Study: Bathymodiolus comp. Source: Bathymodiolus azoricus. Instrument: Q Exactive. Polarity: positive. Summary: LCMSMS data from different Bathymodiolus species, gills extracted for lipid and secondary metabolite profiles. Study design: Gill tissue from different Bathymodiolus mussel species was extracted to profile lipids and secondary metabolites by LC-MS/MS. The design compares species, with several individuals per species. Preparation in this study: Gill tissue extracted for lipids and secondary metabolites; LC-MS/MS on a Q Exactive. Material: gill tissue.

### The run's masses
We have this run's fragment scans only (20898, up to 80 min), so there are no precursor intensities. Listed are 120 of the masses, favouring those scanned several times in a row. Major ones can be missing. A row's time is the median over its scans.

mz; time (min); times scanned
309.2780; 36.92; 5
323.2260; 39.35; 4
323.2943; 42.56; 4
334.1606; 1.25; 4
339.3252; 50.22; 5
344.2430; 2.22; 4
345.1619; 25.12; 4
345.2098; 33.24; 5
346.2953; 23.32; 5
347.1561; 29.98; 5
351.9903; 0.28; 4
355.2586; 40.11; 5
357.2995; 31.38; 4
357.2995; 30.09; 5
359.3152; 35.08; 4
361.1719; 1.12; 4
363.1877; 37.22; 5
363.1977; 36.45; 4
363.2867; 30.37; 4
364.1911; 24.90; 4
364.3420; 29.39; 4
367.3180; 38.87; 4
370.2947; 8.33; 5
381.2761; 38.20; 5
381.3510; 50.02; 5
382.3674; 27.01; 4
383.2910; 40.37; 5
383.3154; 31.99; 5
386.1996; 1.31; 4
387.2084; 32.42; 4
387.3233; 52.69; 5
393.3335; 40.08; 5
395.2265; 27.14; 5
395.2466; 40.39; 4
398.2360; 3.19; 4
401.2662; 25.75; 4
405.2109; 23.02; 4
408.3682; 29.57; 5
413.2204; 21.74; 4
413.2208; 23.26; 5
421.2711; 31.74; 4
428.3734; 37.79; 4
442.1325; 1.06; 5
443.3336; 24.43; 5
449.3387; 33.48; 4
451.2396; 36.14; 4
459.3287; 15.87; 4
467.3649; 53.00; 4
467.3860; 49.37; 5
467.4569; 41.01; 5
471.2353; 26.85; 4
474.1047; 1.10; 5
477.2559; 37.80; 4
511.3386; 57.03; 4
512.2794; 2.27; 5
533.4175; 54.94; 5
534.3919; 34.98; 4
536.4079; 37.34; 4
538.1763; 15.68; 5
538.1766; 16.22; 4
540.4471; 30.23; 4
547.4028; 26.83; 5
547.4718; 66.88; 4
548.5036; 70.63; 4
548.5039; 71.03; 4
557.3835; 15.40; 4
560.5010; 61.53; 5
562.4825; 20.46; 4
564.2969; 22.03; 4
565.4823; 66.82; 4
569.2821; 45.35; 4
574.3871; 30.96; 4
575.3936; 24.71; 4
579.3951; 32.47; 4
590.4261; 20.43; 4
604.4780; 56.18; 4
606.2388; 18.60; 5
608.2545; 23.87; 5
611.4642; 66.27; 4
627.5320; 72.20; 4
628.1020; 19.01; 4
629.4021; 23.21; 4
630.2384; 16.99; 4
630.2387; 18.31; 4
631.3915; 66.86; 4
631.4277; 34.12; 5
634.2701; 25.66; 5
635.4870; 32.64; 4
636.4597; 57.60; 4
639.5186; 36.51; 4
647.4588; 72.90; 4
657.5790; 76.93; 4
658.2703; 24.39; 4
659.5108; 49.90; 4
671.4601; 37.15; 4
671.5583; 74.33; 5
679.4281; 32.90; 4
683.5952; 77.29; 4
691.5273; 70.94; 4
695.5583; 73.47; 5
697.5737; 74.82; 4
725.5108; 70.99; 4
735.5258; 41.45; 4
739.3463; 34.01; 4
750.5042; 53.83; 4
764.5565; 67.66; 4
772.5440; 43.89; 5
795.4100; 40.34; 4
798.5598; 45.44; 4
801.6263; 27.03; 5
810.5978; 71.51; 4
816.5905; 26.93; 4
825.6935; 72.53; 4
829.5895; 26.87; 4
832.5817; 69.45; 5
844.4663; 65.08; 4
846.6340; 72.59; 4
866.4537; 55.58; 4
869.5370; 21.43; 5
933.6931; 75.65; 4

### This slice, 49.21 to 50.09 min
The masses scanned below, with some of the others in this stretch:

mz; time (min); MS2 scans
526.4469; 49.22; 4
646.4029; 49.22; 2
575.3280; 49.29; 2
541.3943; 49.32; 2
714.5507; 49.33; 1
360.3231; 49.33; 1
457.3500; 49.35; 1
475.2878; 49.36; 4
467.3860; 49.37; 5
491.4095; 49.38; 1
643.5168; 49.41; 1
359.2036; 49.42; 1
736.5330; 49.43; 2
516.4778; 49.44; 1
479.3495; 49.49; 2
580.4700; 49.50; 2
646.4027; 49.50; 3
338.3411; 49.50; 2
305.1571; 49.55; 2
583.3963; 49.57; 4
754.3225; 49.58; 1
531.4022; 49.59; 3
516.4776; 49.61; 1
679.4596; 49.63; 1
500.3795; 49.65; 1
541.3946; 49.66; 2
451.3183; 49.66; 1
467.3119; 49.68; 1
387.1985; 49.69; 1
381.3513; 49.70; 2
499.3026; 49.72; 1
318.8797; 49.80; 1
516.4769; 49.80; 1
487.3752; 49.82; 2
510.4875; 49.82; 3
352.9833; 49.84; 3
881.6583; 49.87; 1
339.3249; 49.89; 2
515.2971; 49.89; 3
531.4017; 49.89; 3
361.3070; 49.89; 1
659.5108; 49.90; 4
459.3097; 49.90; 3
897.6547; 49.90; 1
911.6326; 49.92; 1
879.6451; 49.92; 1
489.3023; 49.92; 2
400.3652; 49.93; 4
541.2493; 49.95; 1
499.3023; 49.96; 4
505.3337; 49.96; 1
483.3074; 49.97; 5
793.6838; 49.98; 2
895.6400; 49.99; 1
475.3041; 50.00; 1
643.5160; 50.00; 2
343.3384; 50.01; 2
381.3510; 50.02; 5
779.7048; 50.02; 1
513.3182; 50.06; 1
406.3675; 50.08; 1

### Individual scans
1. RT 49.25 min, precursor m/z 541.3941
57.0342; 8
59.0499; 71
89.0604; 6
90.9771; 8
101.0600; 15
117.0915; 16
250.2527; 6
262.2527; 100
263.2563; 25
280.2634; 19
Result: Fragment formulas: 117.0915 C6H13O2+, 101.0600 C5H9O2+, 59.0499 C3H7O+, 57.0342 C3H5O+. Best ion formula, uncertain: C27H57O10+. Much of the strong signal is not assigned to this ion.

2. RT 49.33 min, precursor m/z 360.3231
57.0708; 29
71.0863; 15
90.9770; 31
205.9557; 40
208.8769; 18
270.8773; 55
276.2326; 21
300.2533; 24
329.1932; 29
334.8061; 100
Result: Composition C22H43NNaO+; not identified further. This ion alone may not settle the call. Much of the strong signal is not assigned to this ion.

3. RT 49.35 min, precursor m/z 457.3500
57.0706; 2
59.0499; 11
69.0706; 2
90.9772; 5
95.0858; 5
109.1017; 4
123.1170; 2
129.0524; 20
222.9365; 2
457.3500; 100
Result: Fragments with one fitting formula: 109.1017 C8H13+, 95.0858 C7H11+, 69.0706 C5H9+, 59.0499 C3H7O+, 57.0706 C4H9+. Tentative formulas, best first: C24H50NaO6+ 0.09.

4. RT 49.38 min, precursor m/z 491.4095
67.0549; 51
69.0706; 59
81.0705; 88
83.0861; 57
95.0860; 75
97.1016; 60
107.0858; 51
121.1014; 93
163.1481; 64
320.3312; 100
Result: Assigned product ions: 121.1014 C9H13+, 95.0860 C7H11+, 81.0705 C6H9+. Composition C31H55O4+; not identified further. Confidence 0.93.

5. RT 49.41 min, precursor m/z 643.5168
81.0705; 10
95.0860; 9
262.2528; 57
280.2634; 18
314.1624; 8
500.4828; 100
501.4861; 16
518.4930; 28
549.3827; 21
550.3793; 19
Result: Assigned ions: 500.4828 C34H62NO+, 262.2528 C18H32N+. [M+H]+ of C36H71N2O5P; a weak lead is CCCCCCCCCC=CCCC=CC(O)C(COP(=O)(O)CCN)NC(=O)CCCCCCCCCCCCCCC or something close to it. Confidence 0.52. Likely class: Sphingolipids.
Ranked candidates for C36H71N2O5P [M+H]+:
CCCCCCCCCC=CCCC=CC(O)C(COP(=O)(O)CCN)NC(=O)CCCCCCCCCCCCCCC: 37%
other: 63%

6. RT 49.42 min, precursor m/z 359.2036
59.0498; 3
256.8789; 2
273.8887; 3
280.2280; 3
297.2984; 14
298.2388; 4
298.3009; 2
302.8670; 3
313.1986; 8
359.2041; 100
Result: Precursor loses CH2O2 to 313.1986. Best ion formula, uncertain: C16H32NaO7+. The call may need more than this one scan.

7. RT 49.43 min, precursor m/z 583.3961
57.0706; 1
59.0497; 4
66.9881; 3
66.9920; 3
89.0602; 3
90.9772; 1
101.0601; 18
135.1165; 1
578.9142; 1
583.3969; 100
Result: Fragments with one fitting formula: 101.0601 C5H9O2+, 89.0602 C4H9O2+, 59.0497 C3H7O+, 57.0706 C4H9+. Often a marker: 89.0602 (polyethylene glycol unit); isomers are possible. Tentative formulas, best first: C34H56NaO6+ 0.10.

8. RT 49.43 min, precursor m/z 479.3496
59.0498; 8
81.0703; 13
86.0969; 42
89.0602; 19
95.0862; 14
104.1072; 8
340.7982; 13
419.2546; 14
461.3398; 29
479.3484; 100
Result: Precursor loses H2O to 461.3398. Fragments with one fitting formula: 104.1072 C5H14NO+, 95.0862 C7H11+, 89.0602 C4H9O2+, 86.0969 C5H12N+, 81.0703 C6H9+. Often a marker: 104.1072 (choline), 89.0602 (polyethylene glycol unit), 86.0969 (leucine or isoleucine immonium); isomers are possible.

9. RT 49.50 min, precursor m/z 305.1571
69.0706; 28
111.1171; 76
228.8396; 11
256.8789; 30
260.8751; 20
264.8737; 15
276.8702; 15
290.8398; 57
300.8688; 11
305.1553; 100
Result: Fragments with one fitting formula: 111.1171 C8H15+, 69.0706 C5H9+.

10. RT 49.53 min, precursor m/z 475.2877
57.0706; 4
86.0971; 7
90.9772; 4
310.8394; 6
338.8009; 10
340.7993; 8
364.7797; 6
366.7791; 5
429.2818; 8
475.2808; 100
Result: Fragments with one fitting formula: 86.0971 C5H12N+, 57.0706 C4H9+.

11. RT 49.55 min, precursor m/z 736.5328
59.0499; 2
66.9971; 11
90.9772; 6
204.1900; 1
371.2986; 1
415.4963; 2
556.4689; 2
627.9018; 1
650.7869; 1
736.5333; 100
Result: Composition C40H75NNaO9+; not identified further. This ion alone may not settle the call.

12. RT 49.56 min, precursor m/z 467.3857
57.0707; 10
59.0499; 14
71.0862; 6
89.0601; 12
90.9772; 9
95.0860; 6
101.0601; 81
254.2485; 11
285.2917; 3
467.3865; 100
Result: Fragments with one fitting formula: 101.0601 C5H9O2+, 95.0860 C7H11+, 89.0601 C4H9O2+, 59.0499 C3H7O+, 57.0707 C4H9+. Tentative formulas, best first: C27H51N2O4+ 0.15.

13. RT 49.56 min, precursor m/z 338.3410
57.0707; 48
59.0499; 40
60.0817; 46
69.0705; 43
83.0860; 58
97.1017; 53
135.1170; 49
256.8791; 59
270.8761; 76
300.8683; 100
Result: Assigned product ions: 135.1170 C10H15+, 97.1017 C7H13+, 83.0860 C6H11+, 57.0707 C4H9+. Composition C22H44NO+; not identified further. May be an in-source fragment. Confidence 0.99.

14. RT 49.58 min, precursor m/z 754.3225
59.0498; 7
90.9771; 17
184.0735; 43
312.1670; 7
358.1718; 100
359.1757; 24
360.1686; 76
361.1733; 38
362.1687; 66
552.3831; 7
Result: Fragments with one fitting formula: 59.0498 C3H7O+.

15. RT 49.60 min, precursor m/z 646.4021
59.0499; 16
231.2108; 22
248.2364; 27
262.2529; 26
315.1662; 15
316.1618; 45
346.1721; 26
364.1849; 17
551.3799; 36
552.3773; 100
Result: Fragments with one fitting formula: 59.0499 C3H7O+.

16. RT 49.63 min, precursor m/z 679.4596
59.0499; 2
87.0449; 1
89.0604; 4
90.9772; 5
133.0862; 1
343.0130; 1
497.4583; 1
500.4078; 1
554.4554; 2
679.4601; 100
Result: Best ion formula, uncertain: C33H68NaO12+. Confidence 0.89. Likely class: Organooxygen compounds. This ion alone may not settle the call.

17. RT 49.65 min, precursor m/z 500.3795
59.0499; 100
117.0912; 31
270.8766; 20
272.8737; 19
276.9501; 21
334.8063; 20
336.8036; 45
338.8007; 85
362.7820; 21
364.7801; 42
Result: Best ion formula, uncertain: C24H54NO9+. A better scan would help confirm this. Much of the strong signal is not assigned to this ion.

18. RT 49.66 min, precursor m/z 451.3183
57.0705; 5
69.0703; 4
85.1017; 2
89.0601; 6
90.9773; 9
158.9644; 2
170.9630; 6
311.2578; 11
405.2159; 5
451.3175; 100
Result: Fragments with one fitting formula: 89.0601 C4H9O2+, 85.1017 C6H13+, 69.0703 C5H9+, 57.0705 C4H9+. Often a marker: 89.0601 (polyethylene glycol unit); isomers are possible.

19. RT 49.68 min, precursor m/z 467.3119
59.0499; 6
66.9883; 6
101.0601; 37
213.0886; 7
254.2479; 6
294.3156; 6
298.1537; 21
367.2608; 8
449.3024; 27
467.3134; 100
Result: Precursor loses H2O to 449.3024. Tentative formulas, best first: C25H43N2O6+ 0.76. If right, neutral C25H42N2O6, [M+H]+. Under C25H43N2O6+: assigned ions: 449.3024 C25H41N2O5+, 367.2608 C20H35N2O4+, 101.0601 C5H9O2+.

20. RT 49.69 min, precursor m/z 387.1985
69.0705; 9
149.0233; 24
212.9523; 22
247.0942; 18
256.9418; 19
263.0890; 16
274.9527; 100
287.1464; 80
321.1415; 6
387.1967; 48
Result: Fragments with one fitting formula: 69.0705 C5H9+.

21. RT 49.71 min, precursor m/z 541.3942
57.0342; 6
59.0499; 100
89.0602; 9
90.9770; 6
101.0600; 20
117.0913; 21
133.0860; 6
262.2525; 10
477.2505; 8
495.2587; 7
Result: [M+H]+ of C27H56O10; best candidate, uncertain: PPG (9), CC(O)COC(C)COC(C)COC(C)COC(C)COC(C)COC(C)COC(C)COC(C)CO. Confidence 0.61. Likely class: Organooxygen compounds.
Ranked candidates for C27H56O10 [M+H]+:
PPG (9), CC(O)COC(C)COC(C)COC(C)COC(C)COC(C)COC(C)COC(C)COC(C)CO: 61%
other: 39%

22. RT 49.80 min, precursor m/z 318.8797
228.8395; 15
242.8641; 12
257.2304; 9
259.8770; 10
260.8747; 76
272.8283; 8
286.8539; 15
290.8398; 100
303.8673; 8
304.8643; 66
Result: Likely inorganic or metal-containing ion. Confidence 0.80.

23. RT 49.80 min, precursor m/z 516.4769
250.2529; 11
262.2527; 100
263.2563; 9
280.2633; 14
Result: Fragments: 280.2633 C18H34NO+, 262.2527 C18H32N+, 250.2529 C17H32N+. Composition C34H62NO2+; not identified further. Confidence 1.00.

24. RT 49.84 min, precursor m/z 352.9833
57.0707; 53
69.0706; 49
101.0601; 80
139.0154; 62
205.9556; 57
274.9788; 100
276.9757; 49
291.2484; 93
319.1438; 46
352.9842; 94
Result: Fragments with one fitting formula: 101.0601 C5H9O2+, 69.0706 C5H9+, 57.0707 C4H9+.

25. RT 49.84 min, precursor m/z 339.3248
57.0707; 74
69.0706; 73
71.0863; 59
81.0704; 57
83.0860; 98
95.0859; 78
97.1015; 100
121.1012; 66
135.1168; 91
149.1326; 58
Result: Likely formula C22H44O3 ([M+H-H2O]+, ion C22H43O2+). Confidence 0.80. Likely class: Fatty Acyls.

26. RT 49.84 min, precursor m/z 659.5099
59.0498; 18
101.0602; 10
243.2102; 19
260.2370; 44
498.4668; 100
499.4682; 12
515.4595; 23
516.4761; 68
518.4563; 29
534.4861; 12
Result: Fragments with one fitting formula: 101.0602 C5H9O2+, 59.0498 C3H7O+.

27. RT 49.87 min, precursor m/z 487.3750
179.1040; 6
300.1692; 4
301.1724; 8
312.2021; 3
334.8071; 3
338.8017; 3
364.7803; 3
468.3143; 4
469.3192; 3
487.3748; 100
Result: Unassigned.

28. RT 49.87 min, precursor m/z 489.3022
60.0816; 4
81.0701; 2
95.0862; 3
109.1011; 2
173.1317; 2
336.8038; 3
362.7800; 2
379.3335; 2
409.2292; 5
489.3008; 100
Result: Fragments with one fitting formula: 109.1011 C8H13+, 95.0862 C7H11+, 81.0701 C6H9+, 60.0816 C3H10N+.

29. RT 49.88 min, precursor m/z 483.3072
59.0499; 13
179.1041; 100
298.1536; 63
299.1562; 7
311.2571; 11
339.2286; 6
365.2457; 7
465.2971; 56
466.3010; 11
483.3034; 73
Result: Precursor loses H2O to 465.2971. Fragments with one fitting formula: 59.0499 C3H7O+.

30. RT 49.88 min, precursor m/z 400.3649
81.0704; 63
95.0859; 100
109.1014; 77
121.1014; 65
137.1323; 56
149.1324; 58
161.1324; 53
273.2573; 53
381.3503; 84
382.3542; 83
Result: Fragments with one fitting formula: 149.1324 C11H17+, 121.1014 C9H13+, 109.1014 C8H13+, 95.0859 C7H11+, 81.0704 C6H9+.

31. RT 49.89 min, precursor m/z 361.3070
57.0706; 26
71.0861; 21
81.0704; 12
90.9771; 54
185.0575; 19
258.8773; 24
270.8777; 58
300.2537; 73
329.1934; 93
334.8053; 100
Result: Composition C22H42NaO2+; not identified further. This ion alone may not settle the call. Much of the strong signal is not assigned to this ion.

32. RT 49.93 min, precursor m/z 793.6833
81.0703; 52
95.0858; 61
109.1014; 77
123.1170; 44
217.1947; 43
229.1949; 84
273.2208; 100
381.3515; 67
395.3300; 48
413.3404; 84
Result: Fragments with one fitting formula: 123.1170 C9H15+, 109.1014 C8H13+, 95.0858 C7H11+, 81.0703 C6H9+.

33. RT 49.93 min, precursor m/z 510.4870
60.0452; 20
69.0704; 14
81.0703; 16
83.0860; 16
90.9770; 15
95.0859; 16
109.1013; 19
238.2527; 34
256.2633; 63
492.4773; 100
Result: Precursor loses H2O to 492.4773. Fragments: 492.4773 C32H62NO2+, 256.2633 C16H34NO+. A weak lead: Cer 32:1;O2, C32H63NO3, [M+H]+. Confidence 0.62.

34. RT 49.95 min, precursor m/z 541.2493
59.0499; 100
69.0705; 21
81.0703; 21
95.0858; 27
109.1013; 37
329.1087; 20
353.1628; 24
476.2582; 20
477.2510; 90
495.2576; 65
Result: Fragments with one fitting formula: 109.1013 C8H13+, 95.0858 C7H11+, 81.0703 C6H9+, 69.0705 C5H9+, 59.0499 C3H7O+.

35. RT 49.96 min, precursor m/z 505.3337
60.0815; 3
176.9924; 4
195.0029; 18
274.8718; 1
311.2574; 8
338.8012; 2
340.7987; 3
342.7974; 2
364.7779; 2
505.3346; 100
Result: Best ion formula, uncertain: C24H50NaO9+. This ion alone may not settle the call.

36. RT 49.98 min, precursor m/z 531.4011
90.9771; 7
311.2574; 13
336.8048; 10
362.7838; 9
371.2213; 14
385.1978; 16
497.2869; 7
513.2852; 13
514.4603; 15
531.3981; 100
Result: No confident match or formula.

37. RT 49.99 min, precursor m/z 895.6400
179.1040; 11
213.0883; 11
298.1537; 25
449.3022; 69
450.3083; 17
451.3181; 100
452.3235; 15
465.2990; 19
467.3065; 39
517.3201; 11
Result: No confident match or formula.

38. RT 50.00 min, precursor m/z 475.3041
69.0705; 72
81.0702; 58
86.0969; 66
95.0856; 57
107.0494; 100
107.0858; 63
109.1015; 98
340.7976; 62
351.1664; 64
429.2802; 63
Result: Fragments with one fitting formula: 109.1015 C8H13+, 107.0858 C8H11+, 107.0494 C7H7O+, 86.0969 C5H12N+, 69.0705 C5H9+. Often a marker: 86.0969 (leucine or isoleucine immonium); isomers are possible.

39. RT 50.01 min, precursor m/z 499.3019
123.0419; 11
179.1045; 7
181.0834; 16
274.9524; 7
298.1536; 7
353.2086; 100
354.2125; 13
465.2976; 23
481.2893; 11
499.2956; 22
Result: Assigned product ions: 353.2086 C21H30NaO3+, 181.0834 C8H14NaO3+, 123.0419 C5H8NaO2+. Best ion formula, uncertain: C28H44NaO6+. Confidence 0.56.

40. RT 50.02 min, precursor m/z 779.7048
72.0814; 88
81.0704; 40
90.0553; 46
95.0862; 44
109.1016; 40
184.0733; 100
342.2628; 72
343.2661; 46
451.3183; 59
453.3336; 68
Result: Fragments with one fitting formula: 109.1016 C8H13+, 95.0862 C7H11+, 90.0553 C3H8NO2+, 81.0704 C6H9+, 72.0814 C4H10N+.

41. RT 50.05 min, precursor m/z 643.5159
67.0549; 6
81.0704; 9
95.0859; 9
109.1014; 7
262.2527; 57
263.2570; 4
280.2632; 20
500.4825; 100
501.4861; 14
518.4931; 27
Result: Assigned ions: 500.4825 C34H62NO+, 262.2527 C18H32N+. [M+H]+ of C36H71N2O5P; a weak lead is CCCCCCCCCC=CCCC=CC(O)C(COP(=O)(O)CCN)NC(=O)CCCCCCCCCCCCCCC or something close to it. Confidence 0.52. Likely class: Sphingolipids.
Ranked candidates for C36H71N2O5P [M+H]+:
CCCCCCCCCC=CCCC=CC(O)C(COP(=O)(O)CCN)NC(=O)CCCCCCCCCCCCCCC: 38%
other: 62%

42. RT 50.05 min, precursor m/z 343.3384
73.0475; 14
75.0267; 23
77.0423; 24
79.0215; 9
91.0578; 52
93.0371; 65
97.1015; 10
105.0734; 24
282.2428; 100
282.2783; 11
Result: Fragments with one fitting formula: 97.1015 C7H13+.

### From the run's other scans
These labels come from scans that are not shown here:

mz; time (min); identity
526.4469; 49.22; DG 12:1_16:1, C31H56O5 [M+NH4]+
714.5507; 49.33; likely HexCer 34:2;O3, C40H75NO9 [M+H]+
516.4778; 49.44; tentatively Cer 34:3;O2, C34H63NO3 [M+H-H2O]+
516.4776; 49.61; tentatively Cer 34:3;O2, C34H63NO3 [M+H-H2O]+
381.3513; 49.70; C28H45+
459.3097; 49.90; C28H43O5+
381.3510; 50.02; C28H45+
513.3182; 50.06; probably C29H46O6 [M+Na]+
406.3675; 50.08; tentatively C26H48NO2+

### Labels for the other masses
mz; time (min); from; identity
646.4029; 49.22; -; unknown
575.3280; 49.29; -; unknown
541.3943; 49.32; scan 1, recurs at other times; tentatively C27H57O10+ (the spectrum may be mixed) (perhaps background, or a peak's tail)
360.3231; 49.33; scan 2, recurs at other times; probably C22H43NNaO+ (the spectrum may be mixed) (perhaps background, or a peak's tail)
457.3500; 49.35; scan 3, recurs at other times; unknown (perhaps background, or a peak's tail)
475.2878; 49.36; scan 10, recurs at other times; unknown (perhaps background, or a peak's tail)
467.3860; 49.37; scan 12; unknown
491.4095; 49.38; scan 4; C31H55O4+
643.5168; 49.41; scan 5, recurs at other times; tentatively CCCCCCCCCC=CCCC=CC(O)C(COP(=O)(O)CCN)NC(=O)CCCCCCCCCCCCCCC or an isomer, C36H71N2O5P [M+H]+ (perhaps background, or a peak's tail)
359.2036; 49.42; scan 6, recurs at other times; tentatively C16H32NaO7+ (perhaps background, or a peak's tail)
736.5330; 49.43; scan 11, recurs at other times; probably C40H75NNaO9+ (perhaps background, or a peak's tail)
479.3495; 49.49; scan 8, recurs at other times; unknown (perhaps background, or a peak's tail)
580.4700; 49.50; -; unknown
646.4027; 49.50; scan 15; unknown
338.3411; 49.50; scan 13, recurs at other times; C22H44NO+ (perhaps background, or a peak's tail)
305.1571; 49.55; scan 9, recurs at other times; unknown (perhaps background, or a peak's tail)
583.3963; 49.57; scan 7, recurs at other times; unknown (perhaps background, or a peak's tail)
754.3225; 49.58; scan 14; unknown
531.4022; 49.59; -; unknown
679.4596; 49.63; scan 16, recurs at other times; tentatively C33H68NaO12+ (perhaps background, or a peak's tail)
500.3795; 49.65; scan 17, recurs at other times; tentatively C24H54NO9+ (the spectrum may be mixed) (perhaps background, or a peak's tail)
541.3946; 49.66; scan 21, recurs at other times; tentatively PPG (9), C27H56O10 [M+H]+, usually a lab contaminant (perhaps background, or a peak's tail)
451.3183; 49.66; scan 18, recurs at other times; unknown (perhaps background, or a peak's tail)
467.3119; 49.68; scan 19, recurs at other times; unknown (perhaps background, or a peak's tail)
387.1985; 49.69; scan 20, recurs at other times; unknown (perhaps background, or a peak's tail)
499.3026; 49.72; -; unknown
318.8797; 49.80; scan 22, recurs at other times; probably an inorganic or metal-containing ion (perhaps background, or a peak's tail)
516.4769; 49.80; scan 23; C34H62NO2+
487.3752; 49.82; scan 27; unknown
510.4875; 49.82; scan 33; tentatively Cer 32:1;O2, C32H63NO3 [M+H]+
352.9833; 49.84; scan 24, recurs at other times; unknown (perhaps background, or a peak's tail)
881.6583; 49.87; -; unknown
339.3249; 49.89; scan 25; probably C22H44O3 [M+H-H2O]+
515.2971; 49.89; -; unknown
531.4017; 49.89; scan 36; unknown
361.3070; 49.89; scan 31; probably C22H42NaO2+ (the spectrum may be mixed)
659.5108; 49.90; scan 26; unknown
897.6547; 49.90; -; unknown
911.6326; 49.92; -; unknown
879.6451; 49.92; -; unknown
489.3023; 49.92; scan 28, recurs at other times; unknown (perhaps background, or a peak's tail)
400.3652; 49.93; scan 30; unknown
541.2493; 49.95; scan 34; unknown
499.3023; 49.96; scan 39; tentatively C28H44NaO6+
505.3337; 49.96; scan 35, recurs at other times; tentatively C24H50NaO9+ (perhaps background, or a peak's tail)
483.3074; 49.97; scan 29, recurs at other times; unknown (perhaps background, or a peak's tail)
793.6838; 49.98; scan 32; unknown
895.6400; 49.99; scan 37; unknown
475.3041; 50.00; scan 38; unknown
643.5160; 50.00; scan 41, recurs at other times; tentatively CCCCCCCCCC=CCCC=CC(O)C(COP(=O)(O)CCN)NC(=O)CCCCCCCCCCCCCCC or an isomer, C36H71N2O5P [M+H]+ (perhaps background, or a peak's tail)
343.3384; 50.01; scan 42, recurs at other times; unknown (perhaps background, or a peak's tail)
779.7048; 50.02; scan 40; unknown